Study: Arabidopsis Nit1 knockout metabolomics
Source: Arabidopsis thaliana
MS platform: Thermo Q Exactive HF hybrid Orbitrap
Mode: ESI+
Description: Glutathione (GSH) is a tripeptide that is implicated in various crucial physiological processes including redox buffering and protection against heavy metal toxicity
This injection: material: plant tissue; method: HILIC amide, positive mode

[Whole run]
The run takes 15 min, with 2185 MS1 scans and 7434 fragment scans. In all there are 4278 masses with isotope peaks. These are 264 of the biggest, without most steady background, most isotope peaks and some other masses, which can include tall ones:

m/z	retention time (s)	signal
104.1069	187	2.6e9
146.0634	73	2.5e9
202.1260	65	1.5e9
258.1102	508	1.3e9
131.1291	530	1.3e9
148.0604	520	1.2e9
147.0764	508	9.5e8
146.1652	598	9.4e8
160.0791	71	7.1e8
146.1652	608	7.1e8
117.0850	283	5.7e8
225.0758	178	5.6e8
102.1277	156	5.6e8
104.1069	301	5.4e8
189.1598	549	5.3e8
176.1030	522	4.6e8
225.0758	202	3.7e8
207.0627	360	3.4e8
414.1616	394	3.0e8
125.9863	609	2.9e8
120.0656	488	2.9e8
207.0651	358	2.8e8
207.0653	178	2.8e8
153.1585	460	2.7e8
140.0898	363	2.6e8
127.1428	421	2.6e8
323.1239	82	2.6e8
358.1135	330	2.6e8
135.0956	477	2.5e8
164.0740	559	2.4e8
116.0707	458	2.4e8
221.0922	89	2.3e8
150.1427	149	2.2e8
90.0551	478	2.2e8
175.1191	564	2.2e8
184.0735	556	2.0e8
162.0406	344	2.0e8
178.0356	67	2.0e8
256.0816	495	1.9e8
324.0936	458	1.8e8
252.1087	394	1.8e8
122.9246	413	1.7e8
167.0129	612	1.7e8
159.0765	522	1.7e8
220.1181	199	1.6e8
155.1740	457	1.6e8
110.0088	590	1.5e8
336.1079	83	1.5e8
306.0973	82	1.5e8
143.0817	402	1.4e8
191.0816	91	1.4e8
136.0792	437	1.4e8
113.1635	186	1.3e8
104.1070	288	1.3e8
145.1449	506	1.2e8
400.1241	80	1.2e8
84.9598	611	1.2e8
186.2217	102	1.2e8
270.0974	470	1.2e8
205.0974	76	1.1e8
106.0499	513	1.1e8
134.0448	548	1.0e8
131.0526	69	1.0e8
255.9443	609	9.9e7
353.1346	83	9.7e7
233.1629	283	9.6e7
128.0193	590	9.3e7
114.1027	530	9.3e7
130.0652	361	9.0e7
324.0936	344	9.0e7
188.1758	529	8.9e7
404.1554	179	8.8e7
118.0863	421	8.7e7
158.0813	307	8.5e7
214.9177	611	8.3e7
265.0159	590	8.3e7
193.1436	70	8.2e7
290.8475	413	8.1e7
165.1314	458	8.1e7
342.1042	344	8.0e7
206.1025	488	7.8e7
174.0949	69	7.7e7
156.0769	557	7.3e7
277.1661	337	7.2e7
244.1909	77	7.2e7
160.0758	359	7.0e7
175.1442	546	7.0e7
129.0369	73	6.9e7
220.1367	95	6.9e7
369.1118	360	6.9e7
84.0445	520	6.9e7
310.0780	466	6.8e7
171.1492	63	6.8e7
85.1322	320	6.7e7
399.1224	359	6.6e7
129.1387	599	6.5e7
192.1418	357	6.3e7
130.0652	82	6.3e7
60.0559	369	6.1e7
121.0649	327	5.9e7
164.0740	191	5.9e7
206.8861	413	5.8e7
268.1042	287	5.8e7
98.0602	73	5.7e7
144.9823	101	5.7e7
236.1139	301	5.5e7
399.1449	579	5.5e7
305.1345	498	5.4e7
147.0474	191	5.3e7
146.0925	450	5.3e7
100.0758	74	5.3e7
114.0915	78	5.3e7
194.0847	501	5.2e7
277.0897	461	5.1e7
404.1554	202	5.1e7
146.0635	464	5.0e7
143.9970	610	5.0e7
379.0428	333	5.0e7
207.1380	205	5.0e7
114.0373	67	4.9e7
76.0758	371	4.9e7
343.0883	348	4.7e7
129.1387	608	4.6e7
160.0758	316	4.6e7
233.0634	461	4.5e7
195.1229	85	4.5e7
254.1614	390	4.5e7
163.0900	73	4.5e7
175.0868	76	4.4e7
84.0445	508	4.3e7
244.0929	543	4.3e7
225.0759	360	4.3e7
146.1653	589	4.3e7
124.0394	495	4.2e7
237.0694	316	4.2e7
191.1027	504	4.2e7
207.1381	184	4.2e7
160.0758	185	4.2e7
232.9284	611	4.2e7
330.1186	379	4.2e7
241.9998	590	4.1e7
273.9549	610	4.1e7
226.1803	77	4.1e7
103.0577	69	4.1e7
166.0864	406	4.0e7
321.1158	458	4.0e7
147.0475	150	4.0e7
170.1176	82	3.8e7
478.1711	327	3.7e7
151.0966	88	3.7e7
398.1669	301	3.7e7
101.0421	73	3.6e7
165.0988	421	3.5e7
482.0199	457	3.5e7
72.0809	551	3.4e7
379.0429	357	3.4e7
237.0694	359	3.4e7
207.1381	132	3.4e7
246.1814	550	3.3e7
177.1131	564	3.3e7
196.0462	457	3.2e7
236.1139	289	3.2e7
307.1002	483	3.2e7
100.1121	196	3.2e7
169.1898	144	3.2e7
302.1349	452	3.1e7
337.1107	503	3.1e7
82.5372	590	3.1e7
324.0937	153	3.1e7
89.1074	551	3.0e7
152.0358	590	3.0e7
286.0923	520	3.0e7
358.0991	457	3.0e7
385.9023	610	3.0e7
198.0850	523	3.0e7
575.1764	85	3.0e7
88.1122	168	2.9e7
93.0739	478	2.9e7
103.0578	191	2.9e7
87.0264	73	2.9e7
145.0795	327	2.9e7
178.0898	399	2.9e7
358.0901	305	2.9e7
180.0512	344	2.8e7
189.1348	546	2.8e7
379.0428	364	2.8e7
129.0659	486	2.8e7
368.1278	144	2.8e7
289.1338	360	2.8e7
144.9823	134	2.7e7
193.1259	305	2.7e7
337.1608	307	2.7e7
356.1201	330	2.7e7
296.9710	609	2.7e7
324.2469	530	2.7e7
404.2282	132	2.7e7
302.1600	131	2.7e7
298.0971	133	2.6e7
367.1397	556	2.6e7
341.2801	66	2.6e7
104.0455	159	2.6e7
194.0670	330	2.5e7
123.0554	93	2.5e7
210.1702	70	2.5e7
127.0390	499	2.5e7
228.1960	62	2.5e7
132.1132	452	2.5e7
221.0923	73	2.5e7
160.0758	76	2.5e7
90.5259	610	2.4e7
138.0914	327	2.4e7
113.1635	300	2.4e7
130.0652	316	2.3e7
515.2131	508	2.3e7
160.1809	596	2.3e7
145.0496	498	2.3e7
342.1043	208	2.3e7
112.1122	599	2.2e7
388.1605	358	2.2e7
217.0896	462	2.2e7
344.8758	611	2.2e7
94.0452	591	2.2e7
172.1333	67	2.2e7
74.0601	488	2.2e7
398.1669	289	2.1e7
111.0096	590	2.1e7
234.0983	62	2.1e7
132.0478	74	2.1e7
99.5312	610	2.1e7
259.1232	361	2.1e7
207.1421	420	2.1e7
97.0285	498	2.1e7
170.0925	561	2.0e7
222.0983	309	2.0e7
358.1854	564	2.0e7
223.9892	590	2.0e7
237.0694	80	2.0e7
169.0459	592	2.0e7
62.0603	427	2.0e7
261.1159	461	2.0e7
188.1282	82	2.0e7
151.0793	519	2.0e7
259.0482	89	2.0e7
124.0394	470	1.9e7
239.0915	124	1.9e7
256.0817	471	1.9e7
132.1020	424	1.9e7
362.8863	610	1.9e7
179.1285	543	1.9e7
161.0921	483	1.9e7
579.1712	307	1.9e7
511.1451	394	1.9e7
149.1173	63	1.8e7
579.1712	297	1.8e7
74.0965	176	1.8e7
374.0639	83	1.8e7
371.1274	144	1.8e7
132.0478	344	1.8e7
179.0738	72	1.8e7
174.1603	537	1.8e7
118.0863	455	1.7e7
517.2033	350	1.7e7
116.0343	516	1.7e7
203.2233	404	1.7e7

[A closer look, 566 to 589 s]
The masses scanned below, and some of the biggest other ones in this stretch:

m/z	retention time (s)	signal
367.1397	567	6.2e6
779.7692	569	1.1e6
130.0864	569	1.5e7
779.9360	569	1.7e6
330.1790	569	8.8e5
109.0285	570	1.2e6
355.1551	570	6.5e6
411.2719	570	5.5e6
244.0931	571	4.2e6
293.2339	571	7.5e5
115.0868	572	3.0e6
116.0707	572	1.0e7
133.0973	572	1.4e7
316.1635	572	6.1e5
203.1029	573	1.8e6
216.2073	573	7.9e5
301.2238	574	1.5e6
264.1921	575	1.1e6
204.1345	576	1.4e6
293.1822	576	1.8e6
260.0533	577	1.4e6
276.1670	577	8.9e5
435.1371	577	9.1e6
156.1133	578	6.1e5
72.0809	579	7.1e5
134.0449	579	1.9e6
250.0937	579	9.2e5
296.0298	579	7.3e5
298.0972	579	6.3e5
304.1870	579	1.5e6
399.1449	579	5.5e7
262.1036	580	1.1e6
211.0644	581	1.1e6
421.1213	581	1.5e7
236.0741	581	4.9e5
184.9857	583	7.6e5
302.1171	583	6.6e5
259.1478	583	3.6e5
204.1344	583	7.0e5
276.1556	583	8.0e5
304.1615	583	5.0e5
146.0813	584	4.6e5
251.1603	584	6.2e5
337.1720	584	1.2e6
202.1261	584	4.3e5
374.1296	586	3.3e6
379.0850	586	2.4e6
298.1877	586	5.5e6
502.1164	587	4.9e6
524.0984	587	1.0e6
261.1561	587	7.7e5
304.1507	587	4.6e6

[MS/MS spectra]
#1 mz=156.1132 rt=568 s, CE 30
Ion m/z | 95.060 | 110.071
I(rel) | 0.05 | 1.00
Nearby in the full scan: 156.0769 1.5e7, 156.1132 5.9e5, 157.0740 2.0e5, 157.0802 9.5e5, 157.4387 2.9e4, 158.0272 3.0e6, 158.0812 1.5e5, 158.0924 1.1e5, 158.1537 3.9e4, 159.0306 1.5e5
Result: Ion C7H14N3O+, likely [M+H]+ of C7H13N3O; structure open. Estimated probability 0.89. The spectrum may be mixed.
Peaks:
  95.060 C5H7N2+
  110.071 C5H8N3+

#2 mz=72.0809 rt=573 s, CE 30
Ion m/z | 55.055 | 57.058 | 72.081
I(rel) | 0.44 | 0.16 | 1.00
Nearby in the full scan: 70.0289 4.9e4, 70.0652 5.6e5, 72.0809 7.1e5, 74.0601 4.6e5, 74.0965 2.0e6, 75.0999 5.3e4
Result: Ion formula C4H10N+; adduct and structure open. May be an in-source fragment. Estimated probability 1.00.
Peaks:
  55.055 C4H7+
  72.081 C4H10N+ (precursor)

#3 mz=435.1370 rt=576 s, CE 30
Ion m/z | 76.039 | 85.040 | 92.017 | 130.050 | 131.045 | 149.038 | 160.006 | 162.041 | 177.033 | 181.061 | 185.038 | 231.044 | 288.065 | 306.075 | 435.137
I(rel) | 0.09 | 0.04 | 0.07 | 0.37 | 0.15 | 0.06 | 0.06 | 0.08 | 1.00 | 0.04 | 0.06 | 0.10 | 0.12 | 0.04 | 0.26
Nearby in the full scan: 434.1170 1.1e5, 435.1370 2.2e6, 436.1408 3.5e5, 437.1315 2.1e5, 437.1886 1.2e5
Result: Formula candidates: C16H27N4O6S2+ 0.66. If right, neutral C16H26N4O6S2, [M+H]+. Under C16H27N4O6S2+: fragments: 306.075 C10H16N3O6S+, 288.065 C10H14N3O5S+, 181.061 C8H9N2O3+, 160.006 C5H6NO3S+, 131.045 C4H7N2O3+, 130.050 C5H8NO3+, 92.017 C2H6NOS+, 85.040 C3H5N2O+, 76.039 C2H6NO2+. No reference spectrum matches.

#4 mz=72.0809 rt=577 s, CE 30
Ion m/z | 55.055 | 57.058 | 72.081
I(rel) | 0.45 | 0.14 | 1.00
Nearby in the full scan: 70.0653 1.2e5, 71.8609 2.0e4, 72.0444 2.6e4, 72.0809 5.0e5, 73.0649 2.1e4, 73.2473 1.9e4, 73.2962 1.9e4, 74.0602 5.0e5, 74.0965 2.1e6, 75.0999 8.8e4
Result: Ion formula C4H10N+; adduct and structure open. May be an in-source fragment. Estimated probability 1.00.
Peaks:
  55.055 C4H7+
  72.081 C4H10N+ (precursor)

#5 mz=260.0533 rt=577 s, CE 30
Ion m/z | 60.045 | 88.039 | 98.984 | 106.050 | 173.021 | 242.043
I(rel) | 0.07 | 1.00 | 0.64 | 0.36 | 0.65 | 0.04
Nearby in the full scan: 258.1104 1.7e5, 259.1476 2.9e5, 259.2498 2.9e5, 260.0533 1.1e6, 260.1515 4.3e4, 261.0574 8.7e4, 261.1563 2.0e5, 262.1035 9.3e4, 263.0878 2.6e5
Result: [M+H]+ of C6H14NO8P, probably glycero-3-phosphoserine, NC(COP(=O)(O)OCC(O)CO)C(=O)O. Estimated probability 0.75. Likely class: Glycerophospholipids.
Possible structures for C6H14NO8P [M+H]+ (probability):
  glycero-3-phosphoserine, NC(COP(=O)(O)OCC(O)CO)C(=O)O: 0.75
  NC(COP(=O)(O)OC(CO)CO)C(=O)O: 0.05
  other: 0.20
Peaks:
  60.045 C2H6NO+
  88.039 C3H6NO2+
  98.984 H4O4P+
  106.050 C3H8NO3+
  173.021 C3H10O6P+
  242.043 C6H13NO7P+

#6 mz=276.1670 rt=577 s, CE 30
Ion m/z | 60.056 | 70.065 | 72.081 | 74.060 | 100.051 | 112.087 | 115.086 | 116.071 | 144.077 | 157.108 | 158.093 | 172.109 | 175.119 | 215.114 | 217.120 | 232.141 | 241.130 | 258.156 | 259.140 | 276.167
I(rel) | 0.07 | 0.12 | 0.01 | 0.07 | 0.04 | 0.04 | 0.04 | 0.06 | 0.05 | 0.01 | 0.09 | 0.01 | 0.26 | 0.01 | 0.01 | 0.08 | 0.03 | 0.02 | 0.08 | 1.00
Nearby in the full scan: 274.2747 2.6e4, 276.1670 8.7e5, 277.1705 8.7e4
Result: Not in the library, but it fragments like Valylarginine (CC(C)C(N)C(=O)NC(CCCN=C(N)N)C(=O)O) offset by +1.9793 = +O -CH2. (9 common, 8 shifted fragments) Likely C10H21N5O4, observed as [M+H]+. Treat the relationship as a lead only.
Peaks:
  70.065 C4H8N+
  72.081 C4H10N+
  74.060 C3H8NO+
  112.087 C5H10N3+
  115.086 C5H11N2O+
  116.071 C5H10NO2+
  144.077 C5H10N3O2+
  157.108 C6H13N4O+
  158.093 C6H12N3O2+
  175.119 C6H15N4O2+
  241.130 C10H17N4O3+
  258.156 C10H20N5O3+
  259.140 C10H19N4O4+
  276.167 C10H22N5O4+ (precursor)

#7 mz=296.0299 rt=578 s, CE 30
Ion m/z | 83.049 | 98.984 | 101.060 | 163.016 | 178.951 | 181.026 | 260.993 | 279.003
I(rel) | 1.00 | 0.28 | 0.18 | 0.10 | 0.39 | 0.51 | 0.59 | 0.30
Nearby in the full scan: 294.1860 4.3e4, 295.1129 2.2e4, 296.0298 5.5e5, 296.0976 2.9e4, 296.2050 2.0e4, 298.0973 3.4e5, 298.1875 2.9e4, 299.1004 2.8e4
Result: Ion C5H16NO9P2+, likely [M+NH4]+ of C5H12O9P2; structure open. Estimated probability 0.99.
Possible structures for C5H12O9P2 [M+NH4]+ (probability):
  3-Methyl-1,2,3,4-tetrahydroxybutane-1,3-cyclic bisphosphate, CC1(CO)OP(=O)(O)OP(=O)(O)OCC1O: 0.42
  O=P(O)(O)OP(=O)(O)OCC1OCCC1O: 0.23
  other: 0.35
Peaks:
  83.049 C5H7O+
  98.984 H4O4P+
  101.060 C5H9O2+
  178.951 H5O7P2+
  260.993 C5H11O8P2+
  279.003 C5H13O9P2+

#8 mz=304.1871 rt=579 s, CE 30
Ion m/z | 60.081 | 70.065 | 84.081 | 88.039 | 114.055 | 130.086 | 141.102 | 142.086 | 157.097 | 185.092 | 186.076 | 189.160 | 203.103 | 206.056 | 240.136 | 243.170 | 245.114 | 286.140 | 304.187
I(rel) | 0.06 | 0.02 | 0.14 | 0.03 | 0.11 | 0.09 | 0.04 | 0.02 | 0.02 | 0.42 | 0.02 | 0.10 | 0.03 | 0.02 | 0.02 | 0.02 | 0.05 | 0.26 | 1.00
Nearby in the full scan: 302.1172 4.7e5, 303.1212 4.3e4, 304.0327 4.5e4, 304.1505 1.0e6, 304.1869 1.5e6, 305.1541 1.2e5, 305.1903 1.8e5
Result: Best ion formula, uncertain: C13H26N3O5+. Estimated probability 0.81.
Peaks:
  60.081 C3H10N+
  70.065 C4H8N+
  84.081 C5H10N+
  88.039 C3H6NO2+
  114.055 C5H8NO2+
  130.086 C6H12NO2+
  141.102 C7H13N2O+
  142.086 C7H12NO2+
  157.097 C7H13N2O2+
  185.092 C8H13N2O3+
  186.076 C8H12NO4+
  189.160 C9H21N2O2+
  203.103 C8H15N2O4+
  243.170 C12H23N2O3+
  245.114 C10H17N2O5+
  304.187 C13H26N3O5+ (precursor)

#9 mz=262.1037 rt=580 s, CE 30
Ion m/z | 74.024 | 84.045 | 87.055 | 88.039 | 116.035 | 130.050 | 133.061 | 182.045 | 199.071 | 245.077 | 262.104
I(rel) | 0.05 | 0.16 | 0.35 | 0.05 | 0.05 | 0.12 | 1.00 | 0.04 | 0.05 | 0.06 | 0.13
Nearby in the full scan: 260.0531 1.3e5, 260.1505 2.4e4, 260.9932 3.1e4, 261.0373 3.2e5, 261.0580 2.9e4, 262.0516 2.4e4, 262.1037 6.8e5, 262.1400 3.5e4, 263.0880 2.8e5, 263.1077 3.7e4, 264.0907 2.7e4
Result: [M+H]+ of C9H15N3O6, probably gamma-Glutamylasparagine, NC(=O)CC(NC(=O)CCC(N)C(=O)O)C(=O)O. Estimated probability 0.72. Likely class: Carboxylic acids and derivatives.
Possible structures for C9H15N3O6 [M+H]+ (probability):
  gamma-Glutamylasparagine, NC(=O)CC(NC(=O)CCC(N)C(=O)O)C(=O)O: 0.72
  glu-asn, NC(=O)CC(NC(=O)C(N)CCC(=O)O)C(=O)O: 0.03
  other: 0.25
Peaks:
  74.024 C2H4NO2+
  84.045 C4H6NO+
  87.055 C3H7N2O+
  88.039 C3H6NO2+
  116.035 C4H6NO3+
  130.050 C5H8NO3+
  133.061 C4H9N2O3+
  182.045 C8H8NO4+
  199.071 C8H11N2O4+
  245.077 C9H13N2O6+
  262.104 C9H16N3O6+ (precursor)

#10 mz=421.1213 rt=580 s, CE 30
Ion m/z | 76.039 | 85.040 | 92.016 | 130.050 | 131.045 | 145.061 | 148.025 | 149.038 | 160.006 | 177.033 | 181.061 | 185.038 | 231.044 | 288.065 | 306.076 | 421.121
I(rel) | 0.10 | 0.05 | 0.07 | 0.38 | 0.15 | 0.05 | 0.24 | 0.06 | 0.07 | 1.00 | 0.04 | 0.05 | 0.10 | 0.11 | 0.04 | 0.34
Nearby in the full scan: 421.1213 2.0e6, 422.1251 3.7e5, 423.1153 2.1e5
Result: Formula candidates: C15H25N4O6S2+ 0.63. If right, neutral C15H24N4O6S2, [M+H]+. Under C15H25N4O6S2+: assigned ions: 306.076 C10H16N3O6S+, 288.065 C10H14N3O5S+, 231.044 C8H11N2O4S+, 181.061 C8H9N2O3+, 160.006 C5H6NO3S+, 145.061 C5H9N2O3+, 131.045 C4H7N2O3+, 130.050 C5H8NO3+, 92.016 C2H6NOS+, 85.040 C3H5N2O+, 76.039 C2H6NO2+. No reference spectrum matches.

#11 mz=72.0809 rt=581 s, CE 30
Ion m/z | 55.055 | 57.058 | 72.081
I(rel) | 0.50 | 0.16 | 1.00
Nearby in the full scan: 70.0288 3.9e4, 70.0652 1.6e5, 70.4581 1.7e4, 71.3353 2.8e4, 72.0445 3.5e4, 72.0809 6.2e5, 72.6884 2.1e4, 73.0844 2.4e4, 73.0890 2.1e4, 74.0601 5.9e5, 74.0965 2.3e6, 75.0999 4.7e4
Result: Ion formula C4H10N+; adduct and structure open. May be an in-source fragment. Estimated probability 1.00.
Peaks:
  55.055 C4H7+
  72.081 C4H10N+ (precursor)

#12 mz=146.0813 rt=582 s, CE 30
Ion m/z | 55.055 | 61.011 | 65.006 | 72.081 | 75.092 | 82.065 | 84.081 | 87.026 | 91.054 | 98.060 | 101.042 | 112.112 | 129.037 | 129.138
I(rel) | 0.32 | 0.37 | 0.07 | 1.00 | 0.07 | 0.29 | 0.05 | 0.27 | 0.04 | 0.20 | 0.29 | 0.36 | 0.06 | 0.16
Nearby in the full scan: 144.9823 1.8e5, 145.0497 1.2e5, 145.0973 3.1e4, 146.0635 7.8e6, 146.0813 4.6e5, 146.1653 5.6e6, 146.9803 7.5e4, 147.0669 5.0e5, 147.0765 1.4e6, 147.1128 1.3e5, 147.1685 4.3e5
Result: Ion C6H12NO3+, likely [M+H]+ of C6H11NO3; structure open. Estimated probability 0.88. The spectrum may be mixed.
Possible structures for C6H11NO3 [M+H]+ (probability):
  2-formamido-3-methylbutanoic acid, CC(C)C(NC=O)C(=O)O: 0.07
  3-amino-4-methyl-2-oxopentanoic acid, CC(C)C(N)C(=O)C(=O)O: 0.05
  N-Isobutyrylglycine, CC(C)C(=O)NCC(=O)O: 0.04
  other: 0.84
Peaks:
  55.055 C4H7+
  72.081 C4H10N+
  82.065 C5H8N+
  84.081 C5H10N+
  98.060 C5H8NO+

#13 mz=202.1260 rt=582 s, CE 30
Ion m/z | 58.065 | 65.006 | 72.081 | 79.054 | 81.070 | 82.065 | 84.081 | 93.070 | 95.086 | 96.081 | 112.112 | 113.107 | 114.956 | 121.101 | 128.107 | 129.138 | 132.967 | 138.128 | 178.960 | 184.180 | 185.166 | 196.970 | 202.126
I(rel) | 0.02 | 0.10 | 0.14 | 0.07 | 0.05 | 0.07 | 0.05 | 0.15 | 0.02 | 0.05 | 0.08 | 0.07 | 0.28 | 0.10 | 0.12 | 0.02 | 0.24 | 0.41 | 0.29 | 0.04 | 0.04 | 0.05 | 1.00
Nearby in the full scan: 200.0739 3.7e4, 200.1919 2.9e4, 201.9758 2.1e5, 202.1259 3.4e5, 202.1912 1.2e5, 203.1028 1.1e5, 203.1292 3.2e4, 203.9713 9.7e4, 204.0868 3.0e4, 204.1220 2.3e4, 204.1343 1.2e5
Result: [M+H]+ of C10H19NOS, probably 9-methanesulfinylnonanenitrile, C[S+]([O-])CCCCCCCCC#N. Estimated probability 0.74. Likely class: Sulfoxides.
Possible structures for C10H19NOS [M+H]+ (probability):
  9-methanesulfinylnonanenitrile, C[S+]([O-])CCCCCCCCC#N: 0.74
  other: 0.26
Peaks:
  58.065 C3H8N+
  65.006 CH5OS+
  72.081 C4H10N+
  79.054 C6H7+
  81.070 C6H9+
  82.065 C5H8N+
  84.081 C5H10N+
  93.070 C7H9+
  95.086 C7H11+
  96.081 C6H10N+
  112.112 C7H14N+
  121.101 C9H13+
  128.107 C7H14NO+
  138.128 C9H16N+
  202.126 C10H20NOS+ (precursor)

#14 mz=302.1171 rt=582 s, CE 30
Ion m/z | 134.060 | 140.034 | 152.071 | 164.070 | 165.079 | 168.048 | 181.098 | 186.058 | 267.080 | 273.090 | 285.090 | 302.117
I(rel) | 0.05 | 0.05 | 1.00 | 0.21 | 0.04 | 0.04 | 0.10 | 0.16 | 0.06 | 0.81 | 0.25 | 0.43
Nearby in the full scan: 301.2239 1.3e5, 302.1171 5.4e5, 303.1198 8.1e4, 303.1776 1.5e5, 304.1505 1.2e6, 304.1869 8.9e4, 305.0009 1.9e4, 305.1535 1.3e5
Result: Ion C12H20N3O4S+, likely [M+H]+ of C12H19N3O4S; structure open. Estimated probability 0.96. Likely class: Pyridines and derivatives.
Peaks:
  134.060 C8H8NO+
  140.034 C6H6NO3+
  152.071 C8H10NO2+
  164.070 C9H10NO2+
  168.048 C8H10NOS+
  181.098 C9H13N2O2+
  186.058 C8H12NO2S+
  267.080 C12H15N2O3S+
  273.090 C11H17N2O4S+
  285.090 C12H17N2O4S+
  302.117 C12H20N3O4S+ (precursor)

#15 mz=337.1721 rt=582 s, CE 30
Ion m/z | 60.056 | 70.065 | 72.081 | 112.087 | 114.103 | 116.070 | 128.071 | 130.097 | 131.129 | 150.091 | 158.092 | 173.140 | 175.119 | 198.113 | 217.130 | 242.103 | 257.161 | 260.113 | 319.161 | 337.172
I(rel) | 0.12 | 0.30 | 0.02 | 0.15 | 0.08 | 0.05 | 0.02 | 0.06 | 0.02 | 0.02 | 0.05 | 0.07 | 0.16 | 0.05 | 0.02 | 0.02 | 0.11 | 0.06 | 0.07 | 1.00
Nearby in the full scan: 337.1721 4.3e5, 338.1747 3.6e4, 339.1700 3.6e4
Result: Ion C12H25N4O7+, likely [M+H]+ of C12H24N4O7; structure open. Estimated probability 0.99.
Possible structures for C12H24N4O7 [M+H]+ (probability):
  N2-Fructopyranosylarginine, N=C(N)NCCCC(NCC1(O)OCC(O)C(O)C1O)C(=O)O: 0.22
  NC(N)=NCCCC(NCC(=O)C(O)C(O)C(O)CO)C(=O)O: 0.09
  NC(N)=NCCCC(NC1C(O)OC(CO)C(O)C1O)C(=O)O: 0.05
  other: 0.64
Peaks:
  70.065 C4H8N+
  72.081 C4H10N+
  112.087 C5H10N3+
  114.103 C5H12N3+
  116.070 C5H10NO2+
  128.071 C6H10NO2+
  130.097 C5H12N3O+
  131.129 C5H15N4+
  150.091 C9H12NO+
  158.092 C6H12N3O2+
  173.140 C7H17N4O+
  175.119 C6H15N4O2+
  198.113 C10H16NO3+
  217.130 C8H17N4O3+
  242.103 C11H16NO5+
  257.161 C11H21N4O3+
  260.113 C11H18NO6+
  319.161 C12H23N4O6+
  337.172 C12H25N4O7+ (precursor)

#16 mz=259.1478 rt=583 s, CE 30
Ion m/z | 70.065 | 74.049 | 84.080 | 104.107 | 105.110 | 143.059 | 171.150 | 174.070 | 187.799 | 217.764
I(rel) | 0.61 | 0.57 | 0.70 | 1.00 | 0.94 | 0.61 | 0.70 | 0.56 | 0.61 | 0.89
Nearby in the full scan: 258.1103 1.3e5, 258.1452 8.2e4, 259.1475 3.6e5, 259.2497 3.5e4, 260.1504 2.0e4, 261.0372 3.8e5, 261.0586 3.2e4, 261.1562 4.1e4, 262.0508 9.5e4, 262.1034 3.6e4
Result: Best ion formula, uncertain: C12H23N2O2S+. This scan alone may not settle the call.

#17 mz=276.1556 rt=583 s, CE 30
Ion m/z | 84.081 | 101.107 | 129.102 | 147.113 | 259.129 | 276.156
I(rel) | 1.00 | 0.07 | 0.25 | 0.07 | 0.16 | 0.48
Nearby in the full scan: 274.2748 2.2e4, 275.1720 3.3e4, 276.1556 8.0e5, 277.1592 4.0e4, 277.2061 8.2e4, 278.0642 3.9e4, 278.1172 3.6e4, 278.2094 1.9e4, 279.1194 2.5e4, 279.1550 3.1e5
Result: Tentatively lysylglutamic acid, NCCCCC(N)C(=O)NC(CCC(=O)O)C(=O)O or a related isomer (C11H21N3O5, [M+H]+). Estimated probability 0.53. Likely class: Carboxylic acids and derivatives.
Peaks:
  84.081 C5H10N+
  101.107 C5H13N2+
  129.102 C6H13N2O+
  147.113 C6H15N2O2+
  259.129 C11H19N2O5+
  276.156 C11H22N3O5+ (precursor)

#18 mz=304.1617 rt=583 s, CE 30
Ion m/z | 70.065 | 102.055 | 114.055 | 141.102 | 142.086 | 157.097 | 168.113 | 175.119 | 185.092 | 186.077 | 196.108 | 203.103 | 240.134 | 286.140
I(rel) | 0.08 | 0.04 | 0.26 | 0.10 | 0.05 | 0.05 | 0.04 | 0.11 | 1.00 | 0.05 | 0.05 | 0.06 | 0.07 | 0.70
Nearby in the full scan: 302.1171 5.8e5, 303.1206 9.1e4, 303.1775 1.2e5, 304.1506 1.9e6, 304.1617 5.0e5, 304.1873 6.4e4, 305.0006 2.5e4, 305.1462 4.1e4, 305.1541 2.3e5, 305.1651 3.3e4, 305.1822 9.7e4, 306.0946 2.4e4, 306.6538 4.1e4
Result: Ion C11H22N5O5+, likely [M+H]+ of C11H21N5O5; structure open. Estimated probability 0.95. Likely class: Carboxylic acids and derivatives.
Possible structures for C11H21N5O5 [M+H]+ (probability):
  gamma-Glutamylarginine, N=C(N)NCCCC(NC(=O)CCC(N)C(=O)O)C(=O)O: 0.14
  N=C(N)NCCCC(NC(CCC(N)=O)C(=O)O)C(=O)O (in silico): 0.11
  other: 0.75
Peaks:
  70.065 C4H8N+
  102.055 C4H8NO2+
  114.055 C5H8NO2+
  141.102 C7H13N2O+
  142.086 C7H12NO2+
  157.097 C7H13N2O2+
  168.113 C8H14N3O+
  175.119 C6H15N4O2+
  185.092 C8H13N2O3+
  196.108 C9H14N3O2+
  203.103 C8H15N2O4+

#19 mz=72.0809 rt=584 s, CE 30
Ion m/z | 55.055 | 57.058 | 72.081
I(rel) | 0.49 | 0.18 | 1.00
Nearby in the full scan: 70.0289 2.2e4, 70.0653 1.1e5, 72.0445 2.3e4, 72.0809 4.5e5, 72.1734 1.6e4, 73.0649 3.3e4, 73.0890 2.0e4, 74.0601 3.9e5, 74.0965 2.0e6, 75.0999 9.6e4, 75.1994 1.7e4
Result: Ion formula C4H10N+; adduct and structure open. May be an in-source fragment. Estimated probability 1.00.
Peaks:
  55.055 C4H7+
  72.081 C4H10N+ (precursor)

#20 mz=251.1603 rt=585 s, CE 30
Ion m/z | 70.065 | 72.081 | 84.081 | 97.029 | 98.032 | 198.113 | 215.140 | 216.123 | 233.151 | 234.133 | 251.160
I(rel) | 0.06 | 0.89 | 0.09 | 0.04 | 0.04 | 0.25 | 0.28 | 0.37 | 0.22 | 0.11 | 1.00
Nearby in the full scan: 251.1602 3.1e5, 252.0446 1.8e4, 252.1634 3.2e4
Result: Ion C10H23N2O5+, likely [M+H]+ of C10H22N2O5; structure open. Estimated probability 0.99.
Possible structures for C10H22N2O5 [M+H]+ (probability):
  NCCCCNCC(=O)C(O)C(O)C(O)CO (in silico): 0.05
  NCCCCNC1C(O)OC(CO)C(O)C1O (in silico): 0.04
  NCCCCNCC1(O)OC(CO)C(O)C1O (in silico): 0.04
  NCCCCNC(C=O)C(O)C(O)C(O)CO (in silico): 0.03
  other: 0.84
Peaks:
  70.065 C4H8N+
  72.081 C4H10N+
  84.081 C5H10N+
  97.029 C5H5O2+
  198.113 C10H16NO3+
  215.140 C10H19N2O3+
  216.123 C10H18NO4+
  233.151 C10H21N2O4+
  234.133 C10H20NO5+
  251.160 C10H23N2O5+ (precursor)

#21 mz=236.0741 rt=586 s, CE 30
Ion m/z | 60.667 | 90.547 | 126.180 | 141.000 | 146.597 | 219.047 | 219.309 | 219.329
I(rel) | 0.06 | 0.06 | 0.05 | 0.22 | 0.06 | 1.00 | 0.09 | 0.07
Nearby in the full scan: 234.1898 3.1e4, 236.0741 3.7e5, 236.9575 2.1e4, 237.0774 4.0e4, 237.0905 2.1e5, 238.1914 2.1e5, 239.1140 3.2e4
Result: [M+NH4]+ of C12H10O2S: Diphenylsulfone, O=S(=O)(c1ccccc1)c1ccccc1. Estimated probability 0.95. Likely class: Benzene and substituted derivatives.
Possible structures for C12H10O2S [M+NH4]+ (probability):
  Diphenylsulfone, O=S(=O)(c1ccccc1)c1ccccc1: 0.95
  other: 0.05
Peaks:
  141.000 C6H5O2S+
  219.047 C12H11O2S+

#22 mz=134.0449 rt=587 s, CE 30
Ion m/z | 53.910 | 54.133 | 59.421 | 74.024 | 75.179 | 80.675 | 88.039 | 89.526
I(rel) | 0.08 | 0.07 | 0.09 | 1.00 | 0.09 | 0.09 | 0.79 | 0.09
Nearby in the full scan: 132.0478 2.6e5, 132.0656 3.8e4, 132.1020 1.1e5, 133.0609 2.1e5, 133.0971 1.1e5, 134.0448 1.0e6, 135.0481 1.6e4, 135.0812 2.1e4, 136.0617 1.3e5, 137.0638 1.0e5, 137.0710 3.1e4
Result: Tentatively Aspartic acid, NC(CC(=O)O)C(=O)O or a related isomer (C4H7NO4, [M+H]+). Estimated probability 0.52.
Possible structures for C4H7NO4 [M+H]+ (probability):
  Aspartic acid, NC(CC(=O)O)C(=O)O: 0.48
  2-(formyloxymethylamino)acetic acid, O=COCNCC(=O)O: 0.05
  other: 0.47
Peaks:
  74.024 C2H4NO2+
  88.039 C3H6NO2+

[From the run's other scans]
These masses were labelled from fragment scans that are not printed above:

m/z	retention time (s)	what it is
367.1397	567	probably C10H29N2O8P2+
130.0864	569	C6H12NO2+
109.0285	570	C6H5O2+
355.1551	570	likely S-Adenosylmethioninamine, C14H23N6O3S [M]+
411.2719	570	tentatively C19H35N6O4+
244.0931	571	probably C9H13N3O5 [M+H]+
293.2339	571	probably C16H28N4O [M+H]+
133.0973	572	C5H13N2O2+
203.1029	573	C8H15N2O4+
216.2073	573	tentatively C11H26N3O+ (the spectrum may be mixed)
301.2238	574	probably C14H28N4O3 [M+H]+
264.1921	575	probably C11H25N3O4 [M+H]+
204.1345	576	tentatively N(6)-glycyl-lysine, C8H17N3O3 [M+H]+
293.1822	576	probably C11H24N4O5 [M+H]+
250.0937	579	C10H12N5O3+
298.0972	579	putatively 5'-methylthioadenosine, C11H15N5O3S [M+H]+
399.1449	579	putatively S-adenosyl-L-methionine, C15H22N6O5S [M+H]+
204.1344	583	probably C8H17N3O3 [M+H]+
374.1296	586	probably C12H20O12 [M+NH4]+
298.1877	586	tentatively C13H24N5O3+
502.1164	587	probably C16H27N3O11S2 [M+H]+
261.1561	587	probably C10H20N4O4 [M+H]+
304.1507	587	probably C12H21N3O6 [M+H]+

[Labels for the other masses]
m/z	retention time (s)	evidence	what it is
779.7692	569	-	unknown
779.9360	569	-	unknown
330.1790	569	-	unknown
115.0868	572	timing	probably [M+H-H2O]+ of the molecule that gives 133.0973 (C5H12N2O2)
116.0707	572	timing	probably [M+H-NH3]+ of the molecule that gives 133.0973 (C5H12N2O2)
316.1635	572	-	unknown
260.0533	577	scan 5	likely glycero-3-phosphoserine, C6H14NO8P [M+H]+
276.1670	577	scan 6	probably C10H21N5O4 [M+H]+
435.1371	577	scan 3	unknown
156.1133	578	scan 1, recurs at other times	probably C7H13N3O [M+H]+ (the spectrum may be mixed) (perhaps background, or a peak's tail)
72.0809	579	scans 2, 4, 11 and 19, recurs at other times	C4H10N+ (perhaps background, or a peak's tail)
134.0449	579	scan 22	tentatively Aspartic acid or an isomer, C4H7NO4 [M+H]+
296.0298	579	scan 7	probably C5H12O9P2 [M+NH4]+
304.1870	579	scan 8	tentatively C13H26N3O5+
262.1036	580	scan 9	likely gamma-Glutamylasparagine, C9H15N3O6 [M+H]+
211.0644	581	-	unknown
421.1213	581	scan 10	unknown
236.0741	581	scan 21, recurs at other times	Diphenylsulfone, C12H10O2S [M+NH4]+, usually a lab contaminant (perhaps background, or a peak's tail)
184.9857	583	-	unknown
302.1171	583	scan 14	probably C12H19N3O4S [M+H]+
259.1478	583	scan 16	tentatively C12H23N2O2S+
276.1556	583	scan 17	tentatively lysylglutamic acid or an isomer, C11H21N3O5 [M+H]+
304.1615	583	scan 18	probably C11H21N5O5 [M+H]+
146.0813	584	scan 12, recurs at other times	probably C6H11NO3 [M+H]+ (the spectrum may be mixed) (perhaps background, or a peak's tail)
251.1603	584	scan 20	probably C10H22N2O5 [M+H]+
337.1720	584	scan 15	probably C12H24N4O7 [M+H]+
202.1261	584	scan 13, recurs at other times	likely 9-methanesulfinylnonanenitrile, C10H19NOS [M+H]+ (perhaps background, or a peak's tail)
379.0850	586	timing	probably [M+Na]+ of the molecule that gives 374.1296 (C12H20O12)
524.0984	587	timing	probably [M+Na]+ of the molecule that gives 502.1164 (C16H27N3O11S2)

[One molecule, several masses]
- At 572 s, 3 masses probably come from one molecule, C5H12N2O2: 133.0973 [M+H]+, 115.0868 [M+H-H2O]+ and 116.0707 [M+H-NH3]+.
- At 586 s, 2 masses probably come from one molecule, C12H20O12: 374.1296 [M+NH4]+ and 379.0850 [M+Na]+.
- At 587 s, 2 masses probably come from one molecule, C16H27N3O11S2: 502.1164 [M+H]+ and 524.0984 [M+Na]+.